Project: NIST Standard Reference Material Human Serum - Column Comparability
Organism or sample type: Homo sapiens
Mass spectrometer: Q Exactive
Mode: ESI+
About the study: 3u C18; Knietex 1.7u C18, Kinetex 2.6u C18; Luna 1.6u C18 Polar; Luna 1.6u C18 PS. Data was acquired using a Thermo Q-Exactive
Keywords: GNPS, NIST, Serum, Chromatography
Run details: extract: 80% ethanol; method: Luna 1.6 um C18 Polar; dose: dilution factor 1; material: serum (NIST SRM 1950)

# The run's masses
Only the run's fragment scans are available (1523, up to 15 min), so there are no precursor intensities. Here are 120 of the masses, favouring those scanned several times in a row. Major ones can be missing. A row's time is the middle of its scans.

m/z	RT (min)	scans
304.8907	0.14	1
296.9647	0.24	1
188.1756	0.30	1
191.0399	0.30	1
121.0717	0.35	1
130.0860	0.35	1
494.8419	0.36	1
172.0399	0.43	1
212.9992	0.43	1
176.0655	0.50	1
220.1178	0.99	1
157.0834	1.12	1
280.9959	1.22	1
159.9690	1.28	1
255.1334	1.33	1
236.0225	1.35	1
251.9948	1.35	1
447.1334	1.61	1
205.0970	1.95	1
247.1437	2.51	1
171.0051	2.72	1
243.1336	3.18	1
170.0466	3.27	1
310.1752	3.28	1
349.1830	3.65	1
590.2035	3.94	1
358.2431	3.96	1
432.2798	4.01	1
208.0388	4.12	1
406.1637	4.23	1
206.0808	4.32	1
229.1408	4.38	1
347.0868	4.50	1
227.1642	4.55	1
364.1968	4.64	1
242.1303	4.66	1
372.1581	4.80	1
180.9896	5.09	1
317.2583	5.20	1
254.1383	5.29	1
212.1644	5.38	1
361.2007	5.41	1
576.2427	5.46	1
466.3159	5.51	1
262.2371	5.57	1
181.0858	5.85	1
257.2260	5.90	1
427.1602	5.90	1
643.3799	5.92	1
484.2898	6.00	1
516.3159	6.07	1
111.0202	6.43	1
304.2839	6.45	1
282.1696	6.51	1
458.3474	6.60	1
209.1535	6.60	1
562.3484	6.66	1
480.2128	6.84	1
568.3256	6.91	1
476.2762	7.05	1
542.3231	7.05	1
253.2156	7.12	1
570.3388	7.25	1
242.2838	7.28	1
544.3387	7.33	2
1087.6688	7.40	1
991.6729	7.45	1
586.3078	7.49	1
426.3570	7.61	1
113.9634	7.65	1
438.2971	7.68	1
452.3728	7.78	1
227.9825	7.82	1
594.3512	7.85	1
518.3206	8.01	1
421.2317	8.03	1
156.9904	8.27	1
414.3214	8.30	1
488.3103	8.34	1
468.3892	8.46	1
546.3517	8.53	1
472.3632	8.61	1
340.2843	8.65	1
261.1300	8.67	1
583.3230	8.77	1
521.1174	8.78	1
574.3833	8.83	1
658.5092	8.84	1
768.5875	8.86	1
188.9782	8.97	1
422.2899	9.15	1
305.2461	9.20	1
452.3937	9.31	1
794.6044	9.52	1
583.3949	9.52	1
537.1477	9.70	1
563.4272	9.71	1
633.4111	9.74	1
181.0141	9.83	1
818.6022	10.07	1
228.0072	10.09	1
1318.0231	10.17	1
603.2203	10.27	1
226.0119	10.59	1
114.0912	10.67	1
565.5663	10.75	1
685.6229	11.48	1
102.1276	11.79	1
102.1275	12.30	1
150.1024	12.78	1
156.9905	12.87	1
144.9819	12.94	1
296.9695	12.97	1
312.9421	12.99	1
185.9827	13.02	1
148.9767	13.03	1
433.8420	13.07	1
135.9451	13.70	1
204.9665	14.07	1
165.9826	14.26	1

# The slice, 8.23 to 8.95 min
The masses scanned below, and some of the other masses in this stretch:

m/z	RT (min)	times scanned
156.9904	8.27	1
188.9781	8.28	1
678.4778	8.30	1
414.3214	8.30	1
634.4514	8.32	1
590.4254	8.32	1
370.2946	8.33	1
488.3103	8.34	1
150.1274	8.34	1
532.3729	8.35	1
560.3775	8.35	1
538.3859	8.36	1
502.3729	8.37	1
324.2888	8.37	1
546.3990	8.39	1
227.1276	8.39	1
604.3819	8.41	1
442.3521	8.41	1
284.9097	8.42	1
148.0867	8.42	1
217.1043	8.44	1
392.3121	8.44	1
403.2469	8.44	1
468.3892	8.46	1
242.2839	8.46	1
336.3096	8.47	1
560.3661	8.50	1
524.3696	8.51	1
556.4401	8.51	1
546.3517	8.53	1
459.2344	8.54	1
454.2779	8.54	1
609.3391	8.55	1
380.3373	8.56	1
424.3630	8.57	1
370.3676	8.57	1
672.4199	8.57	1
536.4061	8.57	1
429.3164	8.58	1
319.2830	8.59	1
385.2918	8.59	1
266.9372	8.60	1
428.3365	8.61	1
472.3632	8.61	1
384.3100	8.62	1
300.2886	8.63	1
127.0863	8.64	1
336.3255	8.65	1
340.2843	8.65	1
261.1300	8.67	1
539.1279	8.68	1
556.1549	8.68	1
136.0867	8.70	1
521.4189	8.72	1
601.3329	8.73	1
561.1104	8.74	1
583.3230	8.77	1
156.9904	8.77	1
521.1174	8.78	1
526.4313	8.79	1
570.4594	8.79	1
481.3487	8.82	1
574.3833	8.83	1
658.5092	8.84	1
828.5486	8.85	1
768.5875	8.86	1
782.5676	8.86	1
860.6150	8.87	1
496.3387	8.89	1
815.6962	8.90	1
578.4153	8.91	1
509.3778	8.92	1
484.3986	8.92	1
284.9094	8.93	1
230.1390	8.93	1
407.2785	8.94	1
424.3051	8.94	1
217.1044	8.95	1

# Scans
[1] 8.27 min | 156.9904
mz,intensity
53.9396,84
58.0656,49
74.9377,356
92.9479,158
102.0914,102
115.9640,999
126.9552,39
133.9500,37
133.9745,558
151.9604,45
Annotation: Reads as inorganic or metal-containing ion. Confidence 0.80.

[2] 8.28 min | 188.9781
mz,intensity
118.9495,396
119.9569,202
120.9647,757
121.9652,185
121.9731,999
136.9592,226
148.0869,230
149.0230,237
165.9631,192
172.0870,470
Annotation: Reads as inorganic or metal-containing ion. Confidence 0.80.

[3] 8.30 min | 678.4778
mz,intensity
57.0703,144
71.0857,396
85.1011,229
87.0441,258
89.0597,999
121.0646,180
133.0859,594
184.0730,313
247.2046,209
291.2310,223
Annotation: Ranked ion formulas (unconfirmed): C35H68NO11+, score 0.62. Top candidate: [M+NH4]+ of C35H64O11. If C35H68NO11+: peaks explained: 291.2310 C19H31O2+, 247.2046 C17H27O+, 133.0859 C6H13O3+, 121.0646 C8H9O+, 89.0597 C4H9O2+, 87.0441 C4H7O2+, 85.1011 C6H13+, 71.0857 C5H11+, 57.0703 C4H9+.

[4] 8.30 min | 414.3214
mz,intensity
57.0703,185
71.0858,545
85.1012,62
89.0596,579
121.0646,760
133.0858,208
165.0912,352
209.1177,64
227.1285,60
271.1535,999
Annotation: [M+NH4]+ of C23H40O5; a weak lead is nonoxynol 4, CCCCCCCCCc1ccc(OCCOCCOCCOCCO)cc1 or something close to it. Confidence 0.51.
Peaks:
57.0703: C4H9+
71.0858: C5H11+
85.1012: C6H13+
121.0646: C8H9O+
165.0912: C10H13O2+
209.1177: C12H17O3+
227.1285: C12H19O4+
271.1535: C14H23O5+

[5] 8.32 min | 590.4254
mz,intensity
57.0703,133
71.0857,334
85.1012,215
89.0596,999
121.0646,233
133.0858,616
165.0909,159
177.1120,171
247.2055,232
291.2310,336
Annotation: [M+NH4]+ of C31H56O9; a weak lead is CCCCCCCCCc1ccc(OCCOCCOCCOCCOCCOCCOCCOCCO)cc1 or something close to it. Confidence 0.52. Likely class: Phenol ethers.
Structure candidates for C31H56O9 [M+NH4]+, most likely first:
CCCCCCCCCc1ccc(OCCOCCOCCOCCOCCOCCOCCOCCO)cc1 16%
CCCCCCC(C)(C)c1ccc(OCCOCCOCCOCCOCCOCCOCCOCCO)cc1 16%
none of these 68%
Peaks:
57.0703: C4H9+
71.0857: C5H11+
85.1012: C6H13+
121.0646: C8H9O+
165.0909: C10H13O2+
247.2055: C17H27O+
291.2310: C19H31O2+

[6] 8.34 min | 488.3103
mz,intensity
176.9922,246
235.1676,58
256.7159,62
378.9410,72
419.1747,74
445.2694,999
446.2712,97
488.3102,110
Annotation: Tentatively the lipid LPE O-18:1 (C23H48NO6P, [M+Na]+). Confidence 0.70.
Peaks:
176.9922: C3H7NaO5P+
235.1676: C13H24NaO2+
445.2694: C21H43NaO6P+ (loss of C2H5N)
488.3102: precursor

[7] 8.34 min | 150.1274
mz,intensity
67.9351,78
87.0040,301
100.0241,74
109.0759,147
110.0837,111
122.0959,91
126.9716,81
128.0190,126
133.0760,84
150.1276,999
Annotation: Best ion formula, uncertain: C10H16N+.

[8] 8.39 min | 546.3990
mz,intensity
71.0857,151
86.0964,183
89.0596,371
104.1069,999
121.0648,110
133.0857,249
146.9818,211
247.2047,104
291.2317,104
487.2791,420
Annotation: Best ion formula, uncertain: C29H56NO8+. Confidence 0.76.
Peaks:
71.0857: C5H11+
121.0648: C8H9O+
247.2047: C17H27O+
291.2317: C19H31O2+

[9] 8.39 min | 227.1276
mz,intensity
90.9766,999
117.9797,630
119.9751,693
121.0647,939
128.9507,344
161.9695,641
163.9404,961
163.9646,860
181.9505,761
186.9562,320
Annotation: Best ion formula, uncertain: C12H19O4+. May be an in-source fragment. Some main peaks are unassigned, so the spectrum may be mixed.

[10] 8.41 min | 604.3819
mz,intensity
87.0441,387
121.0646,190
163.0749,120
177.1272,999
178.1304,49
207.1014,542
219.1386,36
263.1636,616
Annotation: Likely Cc1cc(CCC(=O)OCCOCCOCCOC(=O)CCc2cc(C)c(O)c(C(C)(C)C)c2)cc(C(C)(C)C)c1O (C34H50O8, [M+NH4]+). Confidence 0.85. Likely class: Benzene and substituted derivatives.
Structure candidates for C34H50O8 [M+NH4]+, most likely first:
Cc1cc(CCC(=O)OCCOCCOCCOC(=O)CCc2cc(C)c(O)c(C(C)(C)C)c2)cc(C(C)(C)C)c1O 85%
none of these 15%
Peaks:
87.0441: C4H7O2+
121.0646: C8H9O+
163.0749: C10H11O2+
177.1272: C12H17O+ (*Cc1cc(C)c(O)c(C(C)(C)C)c1)
207.1014: C12H15O3+
263.1636: C16H23O3+ (*CCOC(=O)CCc1cc(C)c(O)c(C(C)(C)C)c1)

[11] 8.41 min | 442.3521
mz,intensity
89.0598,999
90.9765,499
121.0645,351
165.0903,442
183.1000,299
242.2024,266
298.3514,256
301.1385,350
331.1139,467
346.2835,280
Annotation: Fragments with one fitting formula: 121.0645 C8H9O+, 89.0598 C4H9O2+. Often a marker: 89.0598 (polyethylene glycol unit); isomers are possible.

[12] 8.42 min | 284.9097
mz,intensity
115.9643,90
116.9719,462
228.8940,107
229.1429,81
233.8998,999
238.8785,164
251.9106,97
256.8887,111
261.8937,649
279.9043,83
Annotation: Reads as inorganic or metal-containing ion. Confidence 0.80.

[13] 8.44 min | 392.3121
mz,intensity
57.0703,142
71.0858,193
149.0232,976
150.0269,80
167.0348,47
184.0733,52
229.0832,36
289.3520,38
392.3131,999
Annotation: Fragments with one fitting formula: 71.0858 C5H11+, 57.0703 C4H9+.

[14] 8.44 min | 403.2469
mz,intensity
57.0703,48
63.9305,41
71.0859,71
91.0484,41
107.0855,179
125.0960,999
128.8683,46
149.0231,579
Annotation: Ion C24H35O5+, likely [M+H]+ of C24H34O5; structure open. Confidence 0.85. Likely class: Benzene and substituted derivatives.
Peaks:
57.0703: C4H9+
71.0859: C5H11+
107.0855: C8H11+
125.0960: C8H13O+
149.0231: C8H5O3+

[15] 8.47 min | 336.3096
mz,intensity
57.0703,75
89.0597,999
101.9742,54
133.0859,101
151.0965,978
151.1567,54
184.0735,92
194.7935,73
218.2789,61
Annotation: [M+NH4]+ of C18H38O4; probably Triethylene Glycol Monododecyl Ether, CCCCCCCCCCCCOCCOCCOCCO or a near isomer. Confidence 0.76. Likely class: Organooxygen compounds.
Peaks:
57.0703: C4H9+
151.0965: C6H15O4+

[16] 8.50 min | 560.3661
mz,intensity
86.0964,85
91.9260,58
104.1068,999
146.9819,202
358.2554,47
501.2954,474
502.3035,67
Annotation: Likely the lipid LPC 19:0 (C27H56NO7P, [M+Na]+). Confidence 0.88.
Peaks:
86.0964: C5H12N+
104.1068: C5H14NO+
146.9819: C2H5NaO4P+
501.2954: C24H47NaO7P+ (loss of C3H9N)

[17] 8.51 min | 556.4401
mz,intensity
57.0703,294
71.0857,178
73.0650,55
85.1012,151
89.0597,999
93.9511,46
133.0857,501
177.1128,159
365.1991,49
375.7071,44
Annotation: [M+NH4]+ of C28H58O9; probably Octaethylene glycol monododecyl ether, CCCCCCCCCCCCOCCOCCOCCOCCOCCOCCOCCOCCO or a near isomer. Confidence 0.74. Likely class: Organooxygen compounds.
Peaks:
57.0703: C4H9+
71.0857: C5H11+
73.0650: C4H9O+
85.1012: C6H13+
89.0597: C4H9O2+
133.0857: C6H13O3+
177.1128: C8H17O4+

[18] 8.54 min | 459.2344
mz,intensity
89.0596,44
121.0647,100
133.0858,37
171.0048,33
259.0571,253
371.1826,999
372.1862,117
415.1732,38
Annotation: Best ion formula, uncertain: C24H36NaO7+. Confidence 0.66.
Peaks:
121.0647: C8H9O+
259.0571: C12H12NaO5+
371.1826: C20H28NaO5+ (loss of C4H8O2)

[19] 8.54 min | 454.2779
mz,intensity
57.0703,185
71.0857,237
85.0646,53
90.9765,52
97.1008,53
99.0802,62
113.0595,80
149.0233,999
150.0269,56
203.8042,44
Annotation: Fragments with one fitting formula: 113.0595 C6H9O2+, 99.0802 C6H11O+, 97.1008 C7H13+, 85.0646 C5H9O+, 71.0857 C5H11+, 57.0703 C4H9+. Ranked ion formulas (unconfirmed): C24H40NO7+, score 0.20.

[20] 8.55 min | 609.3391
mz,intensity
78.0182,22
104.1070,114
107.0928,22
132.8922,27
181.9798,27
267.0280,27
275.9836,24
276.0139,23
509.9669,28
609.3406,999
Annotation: Best ion formula, uncertain: C34H50NaO8+. This ion alone may not settle the call.

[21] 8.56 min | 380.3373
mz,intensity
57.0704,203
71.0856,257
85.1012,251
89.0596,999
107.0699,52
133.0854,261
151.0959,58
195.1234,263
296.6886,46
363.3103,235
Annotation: [M+NH4]+ of C20H42O5; probably 3,6,9,12-Tetraoxatetracosan-1-ol, CCCCCCCCCCCCOCCOCCOCCOCCO or a near isomer. Confidence 0.80. Likely class: Organooxygen compounds.
Peaks:
57.0704: C4H9+
71.0856: C5H11+
85.1012: C6H13+
107.0699: C4H11O3+
151.0959: C6H15O4+
195.1234: C8H19O5+
363.3103: C20H43O5+ (loss of NH3)

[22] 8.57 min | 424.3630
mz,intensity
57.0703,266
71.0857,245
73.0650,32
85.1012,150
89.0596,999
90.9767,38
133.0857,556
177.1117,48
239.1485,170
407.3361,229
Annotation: [M+NH4]+ of C22H46O6; a weak lead is Laureth-5, CCCCCCCCCCCCOCCOCCOCCOCCOCCO or something close to it. Confidence 0.69. Likely class: Organooxygen compounds.
Peaks:
57.0703: C4H9+
71.0857: C5H11+
85.1012: C6H13+
239.1485: C10H23O6+
407.3361: C22H47O6+ (loss of NH3)

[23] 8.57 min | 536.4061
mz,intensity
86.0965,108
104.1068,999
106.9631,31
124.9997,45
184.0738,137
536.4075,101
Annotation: Likely the lipid LPC O-20:1 (C28H58NO6P, [M+H]+). Confidence 0.86.
Peaks:
86.0965: C5H12N+
104.1068: C5H14NO+
124.9997: C2H6O4P+
184.0738: C5H15NO4P+
536.4075: precursor

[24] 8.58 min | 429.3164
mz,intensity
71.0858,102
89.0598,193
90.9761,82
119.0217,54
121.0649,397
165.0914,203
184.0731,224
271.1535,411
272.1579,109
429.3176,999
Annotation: Fragments with one fitting formula: 165.0914 C10H13O2+, 121.0649 C8H9O+, 89.0598 C4H9O2+, 71.0858 C5H11+. Often a marker: 89.0598 (polyethylene glycol unit); isomers are possible.

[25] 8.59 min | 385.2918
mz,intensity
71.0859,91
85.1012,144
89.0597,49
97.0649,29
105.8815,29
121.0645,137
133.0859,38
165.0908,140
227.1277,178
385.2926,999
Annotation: Appears at about the same time as scan 21, and the two masses fit one molecule, C20H42O5, as [M+NH4]+ there and [M+Na]+ here. That would make the ion C20H42NaO5+.
Peaks:
71.0859: C5H11+
85.1012: C6H13+
97.0649: C6H9O+
121.0645: C8H9O+
385.2926: precursor

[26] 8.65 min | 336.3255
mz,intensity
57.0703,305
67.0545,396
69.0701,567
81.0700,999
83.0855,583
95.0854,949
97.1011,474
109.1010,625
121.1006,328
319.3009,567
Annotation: Tentatively the lipid FA 22:2 amide (C22H41NO, [M+H]+). Confidence 0.92.
Peaks:
57.0703: C4H9+
67.0545: C5H7+
69.0701: C5H9+
81.0700: C6H9+
83.0855: C6H11+
95.0854: C7H11+
97.1011: C7H13+
109.1010: C8H13+
121.1006: C9H13+

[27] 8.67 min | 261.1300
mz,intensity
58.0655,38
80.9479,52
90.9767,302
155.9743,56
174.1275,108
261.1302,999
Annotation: Best ion formula, uncertain: C10H22NaO6+. This ion alone may not settle the call.

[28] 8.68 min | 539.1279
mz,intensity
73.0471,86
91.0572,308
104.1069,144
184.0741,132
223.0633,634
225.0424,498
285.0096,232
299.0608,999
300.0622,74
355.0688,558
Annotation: Reads as siloxane background ion. Confidence 0.95.

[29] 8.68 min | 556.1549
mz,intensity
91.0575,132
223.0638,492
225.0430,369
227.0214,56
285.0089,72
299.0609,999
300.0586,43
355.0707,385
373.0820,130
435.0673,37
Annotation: Reads as siloxane background ion. Confidence 0.95.

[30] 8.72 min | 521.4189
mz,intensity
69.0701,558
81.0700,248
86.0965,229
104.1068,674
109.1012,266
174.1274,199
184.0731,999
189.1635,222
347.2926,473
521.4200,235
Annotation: Fragments with one fitting formula: 174.1274 C12H16N+, 109.1012 C8H13+, 104.1068 C5H14NO+, 86.0965 C5H12N+, 81.0700 C6H9+, 69.0701 C5H9+. Often a marker: 104.1068 (choline); isomers are possible.

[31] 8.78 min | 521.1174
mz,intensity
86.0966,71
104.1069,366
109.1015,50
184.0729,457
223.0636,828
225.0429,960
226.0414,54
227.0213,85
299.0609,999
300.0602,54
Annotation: Reads as siloxane background ion. Confidence 0.95.

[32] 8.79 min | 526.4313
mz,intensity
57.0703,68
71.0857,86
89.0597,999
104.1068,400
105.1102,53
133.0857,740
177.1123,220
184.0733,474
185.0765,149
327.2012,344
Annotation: Fragments with one fitting formula: 133.0857 C6H13O3+, 104.1068 C5H14NO+, 89.0597 C4H9O2+, 71.0857 C5H11+, 57.0703 C4H9+. Often a marker: 133.0857 (polyethylene glycol unit), 104.1068 (choline), 89.0597 (polyethylene glycol unit); isomers are possible.

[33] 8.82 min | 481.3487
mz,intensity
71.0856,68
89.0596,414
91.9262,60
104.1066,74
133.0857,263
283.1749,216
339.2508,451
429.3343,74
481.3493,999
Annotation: Fragments with one fitting formula: 133.0857 C6H13O3+, 104.1066 C5H14NO+, 89.0596 C4H9O2+, 71.0856 C5H11+. Often a marker: 133.0857 (polyethylene glycol unit), 104.1066 (choline), 89.0596 (polyethylene glycol unit); isomers are possible.

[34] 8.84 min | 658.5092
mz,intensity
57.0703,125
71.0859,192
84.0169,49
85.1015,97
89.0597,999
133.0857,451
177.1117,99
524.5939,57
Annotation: [M+NH4]+ of C33H68O11; a weak lead is C13-Alcohol-10-ethoxylate, CCCCCCCCCCCCCOCCOCCOCCOCCOCCOCCOCCOCCOCCOCCO or something close to it. Confidence 0.53. Likely class: Organooxygen compounds.
Peaks:
57.0703: C4H9+
71.0859: C5H11+
85.1015: C6H13+
89.0597: C4H9O2+
133.0857: C6H13O3+
177.1117: C8H17O4+

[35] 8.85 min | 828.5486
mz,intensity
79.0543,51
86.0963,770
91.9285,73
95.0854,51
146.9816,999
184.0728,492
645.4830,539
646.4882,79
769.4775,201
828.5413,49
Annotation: Ion C46H80NNaO8P+, likely [M+Na]+ of C46H80NO8P; structure open. Confidence 0.82. Likely class: Glycerophospholipids.
Peaks:
79.0543: C6H7+
86.0963: C5H12N+
95.0854: C7H11+
146.9816: C2H5NaO4P+
769.4775: C43H71NaO8P+ (loss of C3H9N)
828.5413: precursor

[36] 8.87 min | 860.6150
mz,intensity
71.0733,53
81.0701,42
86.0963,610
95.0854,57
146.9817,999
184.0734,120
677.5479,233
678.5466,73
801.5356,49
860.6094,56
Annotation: Best ion formula, uncertain: C48H88NNaO8P+. Confidence 0.61.
Peaks:
81.0701: C6H9+
86.0963: C5H12N+
95.0854: C7H11+
146.9817: C2H5NaO4P+
860.6094: precursor

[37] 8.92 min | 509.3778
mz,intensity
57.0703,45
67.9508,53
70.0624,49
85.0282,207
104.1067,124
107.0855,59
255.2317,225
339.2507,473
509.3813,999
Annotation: Fragments with one fitting formula: 107.0855 C8H11+, 104.1067 C5H14NO+, 85.0282 C4H5O2+, 57.0703 C4H9+. Often a marker: 104.1067 (choline); isomers are possible.

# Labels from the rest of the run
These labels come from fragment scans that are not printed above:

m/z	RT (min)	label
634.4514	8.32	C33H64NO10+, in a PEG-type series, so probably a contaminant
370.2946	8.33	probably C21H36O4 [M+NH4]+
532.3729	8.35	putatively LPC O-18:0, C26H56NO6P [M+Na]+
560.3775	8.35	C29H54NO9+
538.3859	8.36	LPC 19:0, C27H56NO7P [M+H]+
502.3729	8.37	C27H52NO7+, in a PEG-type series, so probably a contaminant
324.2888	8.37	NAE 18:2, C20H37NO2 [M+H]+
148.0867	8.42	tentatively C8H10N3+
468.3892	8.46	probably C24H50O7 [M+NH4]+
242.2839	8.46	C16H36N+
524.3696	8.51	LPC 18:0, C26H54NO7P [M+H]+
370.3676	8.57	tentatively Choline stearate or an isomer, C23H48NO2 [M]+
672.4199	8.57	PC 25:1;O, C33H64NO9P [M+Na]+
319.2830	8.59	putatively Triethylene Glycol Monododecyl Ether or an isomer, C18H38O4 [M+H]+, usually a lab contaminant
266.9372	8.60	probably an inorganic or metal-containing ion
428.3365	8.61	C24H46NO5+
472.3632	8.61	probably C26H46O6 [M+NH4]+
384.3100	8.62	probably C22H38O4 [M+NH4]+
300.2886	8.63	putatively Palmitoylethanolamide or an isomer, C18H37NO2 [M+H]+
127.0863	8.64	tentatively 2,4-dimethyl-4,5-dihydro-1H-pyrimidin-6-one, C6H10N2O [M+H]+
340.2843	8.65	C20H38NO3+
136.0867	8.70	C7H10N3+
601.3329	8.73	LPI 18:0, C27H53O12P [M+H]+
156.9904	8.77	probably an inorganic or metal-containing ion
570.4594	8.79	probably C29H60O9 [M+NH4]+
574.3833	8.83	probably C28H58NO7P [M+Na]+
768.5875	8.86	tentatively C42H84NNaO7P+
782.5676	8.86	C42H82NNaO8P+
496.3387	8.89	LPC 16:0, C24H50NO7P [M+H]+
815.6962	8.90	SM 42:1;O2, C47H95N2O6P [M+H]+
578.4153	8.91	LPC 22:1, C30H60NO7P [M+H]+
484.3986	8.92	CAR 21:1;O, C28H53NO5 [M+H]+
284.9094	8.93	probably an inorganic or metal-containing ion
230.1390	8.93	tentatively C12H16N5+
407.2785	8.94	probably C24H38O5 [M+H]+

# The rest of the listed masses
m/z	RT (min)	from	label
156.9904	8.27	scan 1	probably an inorganic or metal-containing ion
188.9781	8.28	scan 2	probably an inorganic or metal-containing ion
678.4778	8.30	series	probably a PEG-type polymer or detergent, one of a series 44.026 Da apart in neutral mass
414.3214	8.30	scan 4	tentatively nonoxynol 4 or an isomer, C23H40O5 [M+NH4]+, usually a lab contaminant
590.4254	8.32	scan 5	tentatively CCCCCCCCCc1ccc(OCCOCCOCCOCCOCCOCCOCCOCCO)cc1 or an isomer, C31H56O9 [M+NH4]+, usually a lab contaminant
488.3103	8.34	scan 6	tentatively LPE O-18:1, C23H48NO6P [M+Na]+
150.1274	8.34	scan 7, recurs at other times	tentatively C10H16N+ (perhaps background, or a peak's tail)
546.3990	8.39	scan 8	tentatively C29H56NO8+, in a PEG-type series, so probably a contaminant
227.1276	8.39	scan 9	tentatively C12H19O4+ (the spectrum may be mixed)
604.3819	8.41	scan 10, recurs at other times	likely Cc1cc(CCC(=O)OCCOCCOCCOC(=O)CCc2cc(C)c(O)c(C(C)(C)C)c2)cc(C(C)(C)C)c1O, C34H50O8 [M+NH4]+, usually a lab contaminant (perhaps background, or a peak's tail)
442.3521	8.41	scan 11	not assigned
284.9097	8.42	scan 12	probably an inorganic or metal-containing ion
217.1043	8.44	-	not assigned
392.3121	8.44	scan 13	not assigned
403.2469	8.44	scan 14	probably C24H34O5 [M+H]+
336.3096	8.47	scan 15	likely Triethylene Glycol Monododecyl Ether or an isomer, C18H38O4 [M+NH4]+, usually a lab contaminant
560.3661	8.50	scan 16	likely LPC 19:0, C27H56NO7P [M+Na]+
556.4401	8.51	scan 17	likely Octaethylene glycol monododecyl ether or an isomer, C28H58O9 [M+NH4]+, usually a lab contaminant
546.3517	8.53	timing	probably [M+Na]+ of the molecule that gives 524.3696 (LPC 18:0)
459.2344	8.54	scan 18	tentatively C24H36NaO7+
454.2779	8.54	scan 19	not assigned
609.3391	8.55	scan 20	tentatively C34H50NaO8+
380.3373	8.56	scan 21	likely 3,6,9,12-Tetraoxatetracosan-1-ol or an isomer, C20H42O5 [M+NH4]+, usually a lab contaminant
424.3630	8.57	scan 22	tentatively Laureth-5 or an isomer, C22H46O6 [M+NH4]+, usually a lab contaminant
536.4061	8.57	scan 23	likely LPC O-20:1, C28H58NO6P [M+H]+
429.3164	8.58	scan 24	not assigned
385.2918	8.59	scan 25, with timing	probably [M+Na]+ of the molecule that gives 380.3373 (likely 3,6,9,12-Tetraoxatetracosan-1-ol or an isomer), usually a lab contaminant
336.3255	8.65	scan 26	tentatively FA 22:2 amide, C22H41NO [M+H]+, usually a lab contaminant
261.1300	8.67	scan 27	tentatively C10H22NaO6+
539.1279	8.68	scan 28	probably a siloxane background ion
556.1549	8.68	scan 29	probably a siloxane background ion
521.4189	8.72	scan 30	not assigned
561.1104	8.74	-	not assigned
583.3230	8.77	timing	probably [M+H-H2O]+ of the molecule that gives 601.3329 (LPI 18:0)
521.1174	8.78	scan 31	probably a siloxane background ion
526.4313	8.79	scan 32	not assigned
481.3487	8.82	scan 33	not assigned
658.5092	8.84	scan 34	tentatively C13-Alcohol-10-ethoxylate or an isomer, C33H68O11 [M+NH4]+, usually a lab contaminant
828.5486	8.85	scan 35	probably C46H80NO8P [M+Na]+
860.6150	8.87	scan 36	tentatively C48H88NNaO8P+
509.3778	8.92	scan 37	not assigned
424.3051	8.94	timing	probably [M+NH4]+ of the molecule that gives 407.2785 (C24H38O5)
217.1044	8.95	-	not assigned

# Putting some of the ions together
- At 8.51 min, 2 masses probably come from one molecule, LPC 18:0 (C26H54NO7P): 524.3696 [M+H]+ and 546.3517 [M+Na]+.
- At 8.56 min, 2 masses probably come from one molecule, likely 3,6,9,12-Tetraoxatetracosan-1-ol or an isomer (C20H42O5), usually a lab contaminant: 380.3373 [M+NH4]+ and 385.2918 [M+Na]+.
- At 8.73 min, 2 masses probably come from one molecule, LPI 18:0 (C27H53O12P): 601.3329 [M+H]+ and 583.3230 [M+H-H2O]+.
- At 8.94 min, 2 masses probably come from one molecule, C24H38O5: 407.2785 [M+H]+ and 424.3051 [M+NH4]+.